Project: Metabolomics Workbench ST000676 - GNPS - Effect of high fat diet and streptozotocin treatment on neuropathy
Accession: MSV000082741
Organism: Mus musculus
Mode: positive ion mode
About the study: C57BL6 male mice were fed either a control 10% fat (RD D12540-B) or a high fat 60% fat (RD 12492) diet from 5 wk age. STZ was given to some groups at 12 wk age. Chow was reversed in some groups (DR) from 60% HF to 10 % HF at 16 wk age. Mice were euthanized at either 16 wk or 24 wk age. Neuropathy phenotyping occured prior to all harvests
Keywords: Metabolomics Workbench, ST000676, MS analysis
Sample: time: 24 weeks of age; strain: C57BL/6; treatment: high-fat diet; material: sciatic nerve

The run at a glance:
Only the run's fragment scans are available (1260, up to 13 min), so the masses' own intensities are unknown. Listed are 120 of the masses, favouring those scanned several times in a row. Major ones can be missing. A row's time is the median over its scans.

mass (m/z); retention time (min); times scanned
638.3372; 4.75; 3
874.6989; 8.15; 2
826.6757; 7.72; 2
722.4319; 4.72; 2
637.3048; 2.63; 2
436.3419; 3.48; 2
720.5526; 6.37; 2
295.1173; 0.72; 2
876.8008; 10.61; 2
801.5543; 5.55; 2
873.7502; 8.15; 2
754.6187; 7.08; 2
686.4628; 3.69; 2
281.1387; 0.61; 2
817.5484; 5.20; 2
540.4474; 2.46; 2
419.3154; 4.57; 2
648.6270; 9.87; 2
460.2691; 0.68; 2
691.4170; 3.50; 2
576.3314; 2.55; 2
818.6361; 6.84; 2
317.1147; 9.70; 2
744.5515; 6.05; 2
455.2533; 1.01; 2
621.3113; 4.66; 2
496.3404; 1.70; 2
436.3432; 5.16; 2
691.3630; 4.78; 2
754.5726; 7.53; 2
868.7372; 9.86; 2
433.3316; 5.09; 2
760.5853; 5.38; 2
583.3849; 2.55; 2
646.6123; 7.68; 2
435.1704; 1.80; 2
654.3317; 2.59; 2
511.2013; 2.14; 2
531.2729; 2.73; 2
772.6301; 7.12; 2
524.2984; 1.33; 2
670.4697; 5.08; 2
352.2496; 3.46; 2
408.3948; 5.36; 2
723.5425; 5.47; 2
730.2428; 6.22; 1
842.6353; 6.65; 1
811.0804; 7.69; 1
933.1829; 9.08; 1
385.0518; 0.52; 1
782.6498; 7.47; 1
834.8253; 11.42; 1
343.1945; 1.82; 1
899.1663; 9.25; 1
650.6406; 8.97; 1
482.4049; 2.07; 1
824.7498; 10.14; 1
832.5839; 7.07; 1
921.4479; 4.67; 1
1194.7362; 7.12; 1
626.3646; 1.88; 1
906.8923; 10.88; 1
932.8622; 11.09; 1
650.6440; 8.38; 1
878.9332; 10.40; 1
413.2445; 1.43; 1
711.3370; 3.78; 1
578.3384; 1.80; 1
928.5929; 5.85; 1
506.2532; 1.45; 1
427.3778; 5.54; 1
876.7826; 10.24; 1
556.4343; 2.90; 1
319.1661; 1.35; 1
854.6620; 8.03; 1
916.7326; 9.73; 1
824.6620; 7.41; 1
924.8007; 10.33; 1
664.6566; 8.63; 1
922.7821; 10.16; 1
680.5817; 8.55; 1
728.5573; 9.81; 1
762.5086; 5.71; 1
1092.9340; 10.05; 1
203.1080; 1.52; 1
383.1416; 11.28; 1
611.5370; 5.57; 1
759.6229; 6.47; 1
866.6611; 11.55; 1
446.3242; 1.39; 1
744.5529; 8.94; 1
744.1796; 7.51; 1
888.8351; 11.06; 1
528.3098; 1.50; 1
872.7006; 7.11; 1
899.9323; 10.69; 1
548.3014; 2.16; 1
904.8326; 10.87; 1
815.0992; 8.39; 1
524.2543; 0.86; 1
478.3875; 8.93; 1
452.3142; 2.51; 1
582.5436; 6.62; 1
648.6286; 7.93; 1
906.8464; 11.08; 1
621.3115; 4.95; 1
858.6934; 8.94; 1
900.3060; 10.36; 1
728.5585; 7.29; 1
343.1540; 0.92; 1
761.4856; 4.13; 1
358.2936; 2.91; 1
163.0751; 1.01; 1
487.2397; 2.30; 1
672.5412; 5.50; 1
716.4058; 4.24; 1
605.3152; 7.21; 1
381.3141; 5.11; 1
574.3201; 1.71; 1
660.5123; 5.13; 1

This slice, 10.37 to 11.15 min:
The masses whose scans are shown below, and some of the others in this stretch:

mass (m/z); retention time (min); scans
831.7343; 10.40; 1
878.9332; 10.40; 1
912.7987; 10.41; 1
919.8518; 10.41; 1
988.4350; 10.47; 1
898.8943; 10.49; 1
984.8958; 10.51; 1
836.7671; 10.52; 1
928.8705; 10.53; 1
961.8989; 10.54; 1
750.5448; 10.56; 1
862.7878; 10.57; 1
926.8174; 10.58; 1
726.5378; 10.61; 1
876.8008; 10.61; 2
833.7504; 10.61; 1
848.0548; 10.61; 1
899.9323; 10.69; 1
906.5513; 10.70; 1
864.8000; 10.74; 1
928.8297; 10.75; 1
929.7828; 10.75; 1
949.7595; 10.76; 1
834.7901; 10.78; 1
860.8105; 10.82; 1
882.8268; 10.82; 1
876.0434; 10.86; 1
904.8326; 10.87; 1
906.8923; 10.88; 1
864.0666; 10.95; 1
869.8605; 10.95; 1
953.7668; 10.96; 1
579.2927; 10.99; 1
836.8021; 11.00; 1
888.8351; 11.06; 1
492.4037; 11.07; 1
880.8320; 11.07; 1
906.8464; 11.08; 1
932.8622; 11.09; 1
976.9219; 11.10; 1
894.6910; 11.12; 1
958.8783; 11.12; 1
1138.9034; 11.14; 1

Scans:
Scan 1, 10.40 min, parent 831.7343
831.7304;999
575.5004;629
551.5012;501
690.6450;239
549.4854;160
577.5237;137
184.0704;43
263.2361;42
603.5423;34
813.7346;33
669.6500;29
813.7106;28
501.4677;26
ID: Tentative composition C53H97O6+. What was isolated is the M+2 isotope of that ion.

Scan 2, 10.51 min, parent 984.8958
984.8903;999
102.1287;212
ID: Tentative composition C63H118NO6+. (p = 0.87) Likely class: Glycerolipids.

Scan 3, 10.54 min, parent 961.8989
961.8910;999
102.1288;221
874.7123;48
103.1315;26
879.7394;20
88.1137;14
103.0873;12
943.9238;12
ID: Tentative composition C61H118NO6+. What was isolated is the M+1 isotope of that ion. (p = 0.63)

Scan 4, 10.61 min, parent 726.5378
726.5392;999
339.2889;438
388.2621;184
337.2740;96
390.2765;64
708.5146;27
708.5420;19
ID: Formula: undetermined. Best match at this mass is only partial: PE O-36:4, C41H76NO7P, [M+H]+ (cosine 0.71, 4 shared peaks).

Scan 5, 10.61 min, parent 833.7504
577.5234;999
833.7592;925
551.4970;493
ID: Tentative composition C53H99O6+. What was isolated is the M+2 isotope of that ion.

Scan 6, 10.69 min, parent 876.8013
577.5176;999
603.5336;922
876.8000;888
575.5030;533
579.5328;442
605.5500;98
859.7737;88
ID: Level 3: TG 52:2 | C55H102O6 | [M+NH4]+.
Peaks: m/z 575.5030 C37H67O4+; m/z 577.5176 C37H69O4+; m/z 579.5328 C37H71O4+; m/z 603.5336 C39H71O4+; m/z 605.5500 C39H73O4+; m/z 859.7737 C55H103O6+; m/z 876.8000 C55H106NO6+ (precursor)

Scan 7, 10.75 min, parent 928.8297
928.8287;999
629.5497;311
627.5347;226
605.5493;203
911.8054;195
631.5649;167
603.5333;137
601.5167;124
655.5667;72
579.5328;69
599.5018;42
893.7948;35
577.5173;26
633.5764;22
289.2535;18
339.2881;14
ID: Lipid: TG 56:4 (C59H106O6, [M+NH4]+).
Peaks: m/z 289.2535 C20H33O+; m/z 339.2881 C21H39O3+; m/z 577.5173 C37H69O4+; m/z 579.5328 C37H71O4+; m/z 599.5018 C39H67O4+; m/z 601.5167 C39H69O4+; m/z 603.5333 C39H71O4+; m/z 605.5493 C39H73O4+; m/z 627.5347 C41H71O4+; m/z 629.5497 C41H73O4+; m/z 631.5649 C41H75O4+; m/z 655.5667 C43H75O4+; m/z 893.7948 C59H105O5+; m/z 911.8054 C59H107O6+; m/z 928.8287 C59H110NO6+ (precursor)

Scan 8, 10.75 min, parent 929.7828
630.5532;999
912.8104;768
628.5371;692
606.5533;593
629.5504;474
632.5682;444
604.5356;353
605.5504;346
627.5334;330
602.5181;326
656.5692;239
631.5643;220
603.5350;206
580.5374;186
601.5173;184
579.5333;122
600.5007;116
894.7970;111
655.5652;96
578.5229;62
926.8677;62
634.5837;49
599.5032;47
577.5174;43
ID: Tentative composition C56H106NaO8+. This ion alone may not settle the call. (p = 0.58).
Peaks: m/z 599.5032 C37H68NaO4+; m/z 627.5334 C39H72NaO4+; m/z 655.5652 C41H76NaO4+

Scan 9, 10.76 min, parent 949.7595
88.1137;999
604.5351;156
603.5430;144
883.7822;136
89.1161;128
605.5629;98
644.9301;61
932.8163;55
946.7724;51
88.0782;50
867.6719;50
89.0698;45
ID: Appears at about the same time as scan 7, and together they fit one molecule, C59H106O6, as [M+NH4]+ there and [M+K]+ here. The ion is then C59H106KO6+.

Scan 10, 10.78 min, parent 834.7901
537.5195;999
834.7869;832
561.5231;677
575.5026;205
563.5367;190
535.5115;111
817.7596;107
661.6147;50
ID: Composition C53H104NO5+; not identified further. This scan alone may not settle the call.

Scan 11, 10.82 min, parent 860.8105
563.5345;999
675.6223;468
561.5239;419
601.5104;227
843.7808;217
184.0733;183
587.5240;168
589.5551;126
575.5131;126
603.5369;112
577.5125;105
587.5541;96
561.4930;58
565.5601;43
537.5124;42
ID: Composition C55H106NO5+; not identified further.

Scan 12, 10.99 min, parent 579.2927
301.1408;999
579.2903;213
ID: Composition C32H44NaO8+; not identified further. This scan alone may not settle the call. (p = 0.92).
Peaks: m/z 301.1408 C16H22NaO4+; m/z 579.2903 C32H44NaO8+ (precursor)

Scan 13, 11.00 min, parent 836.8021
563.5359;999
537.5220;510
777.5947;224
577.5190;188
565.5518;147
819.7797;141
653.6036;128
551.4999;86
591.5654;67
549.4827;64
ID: Composition C53H106NO5+; not identified further. This scan alone may not settle the call.

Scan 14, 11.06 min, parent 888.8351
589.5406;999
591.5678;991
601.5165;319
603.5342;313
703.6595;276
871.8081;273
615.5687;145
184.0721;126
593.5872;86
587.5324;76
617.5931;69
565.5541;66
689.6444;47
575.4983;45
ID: Composition C57H110NO5+; not identified further. (p = 0.96). Likely class: Glycerolipids. This scan alone may not settle the call.
Peaks: m/z 565.5541 C37H73O3+; m/z 589.5406 C38H71NO3+•; m/z 593.5872 C39H77O3+; m/z 603.5342 C39H71O4+; m/z 615.5687 C41H75O3+; m/z 689.6444 C45H85O4+; m/z 703.6595 C46H87O4+; m/z 871.8081 C57H107O5+

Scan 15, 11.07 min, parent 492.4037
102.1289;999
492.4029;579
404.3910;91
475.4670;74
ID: Tentative composition C30H54NO4+. This scan alone may not settle the call.

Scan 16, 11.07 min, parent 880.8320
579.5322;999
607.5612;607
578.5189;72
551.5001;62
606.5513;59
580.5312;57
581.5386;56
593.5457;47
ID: Likely formula C55H106O6 ([M+NH4]+, ion C55H110NO6+). (p = 0.86). Likely class: Glycerolipids. This scan alone may not settle the call.
Peaks: m/z 579.5322 C37H71O4+; m/z 580.5312 C36H70NO4+

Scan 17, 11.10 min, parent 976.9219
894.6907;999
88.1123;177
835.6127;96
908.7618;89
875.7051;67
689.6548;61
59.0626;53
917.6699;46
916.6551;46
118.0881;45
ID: Tentative composition C62H122NO6+. This scan alone may not settle the call.

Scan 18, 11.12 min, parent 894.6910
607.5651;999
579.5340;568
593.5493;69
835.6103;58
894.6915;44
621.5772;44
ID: Probably PC 42:1, C50H98NO8P, as [M+Na]+. (p = 0.73)

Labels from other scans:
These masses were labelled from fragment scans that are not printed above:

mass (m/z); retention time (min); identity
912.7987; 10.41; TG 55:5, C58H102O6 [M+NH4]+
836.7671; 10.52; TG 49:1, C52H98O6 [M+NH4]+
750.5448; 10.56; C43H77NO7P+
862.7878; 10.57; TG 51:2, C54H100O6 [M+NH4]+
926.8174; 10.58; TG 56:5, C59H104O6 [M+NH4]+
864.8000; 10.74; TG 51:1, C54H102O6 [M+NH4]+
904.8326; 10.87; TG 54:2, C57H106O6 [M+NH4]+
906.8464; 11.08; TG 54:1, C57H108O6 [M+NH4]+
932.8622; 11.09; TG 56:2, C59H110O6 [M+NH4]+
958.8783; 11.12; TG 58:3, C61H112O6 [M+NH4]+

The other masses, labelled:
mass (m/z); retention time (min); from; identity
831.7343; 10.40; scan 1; perhaps an isotope peak of C53H97O6+
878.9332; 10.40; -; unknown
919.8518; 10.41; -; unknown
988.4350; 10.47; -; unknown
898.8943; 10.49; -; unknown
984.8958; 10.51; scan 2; tentatively C63H118NO6+
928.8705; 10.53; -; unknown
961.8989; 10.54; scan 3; perhaps an isotope peak of C61H118NO6+
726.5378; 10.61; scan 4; unknown
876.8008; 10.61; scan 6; TG 52:2, C55H102O6 [M+NH4]+
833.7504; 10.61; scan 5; perhaps an isotope peak of C53H99O6+
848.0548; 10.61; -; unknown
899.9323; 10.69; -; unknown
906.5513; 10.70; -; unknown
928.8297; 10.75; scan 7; TG 56:4, C59H106O6 [M+NH4]+
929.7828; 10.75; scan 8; tentatively C56H106NaO8+
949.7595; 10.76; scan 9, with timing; probably [M+K]+ of the molecule that gives 928.8297 (TG 56:4)
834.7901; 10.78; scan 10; probably C53H104NO5+
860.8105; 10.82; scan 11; probably C55H106NO5+
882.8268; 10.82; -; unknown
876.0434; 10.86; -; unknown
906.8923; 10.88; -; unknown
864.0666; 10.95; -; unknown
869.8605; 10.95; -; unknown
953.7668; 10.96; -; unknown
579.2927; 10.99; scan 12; probably C32H44NaO8+
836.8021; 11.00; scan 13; probably C53H106NO5+
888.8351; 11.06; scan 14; probably C57H110NO5+
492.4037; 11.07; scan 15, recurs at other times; tentatively C30H54NO4+ (perhaps background, or a peak's tail)
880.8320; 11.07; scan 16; probably C55H106O6 [M+NH4]+
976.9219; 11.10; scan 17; tentatively C62H122NO6+
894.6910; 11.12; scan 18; likely PC 42:1, C50H98NO8P [M+Na]+
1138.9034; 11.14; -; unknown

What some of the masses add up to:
- At 10.75 min, 2 masses probably come from one molecule, TG 56:4 (C59H106O6): 928.8297 [M+NH4]+ and 949.7595 [M+K]+.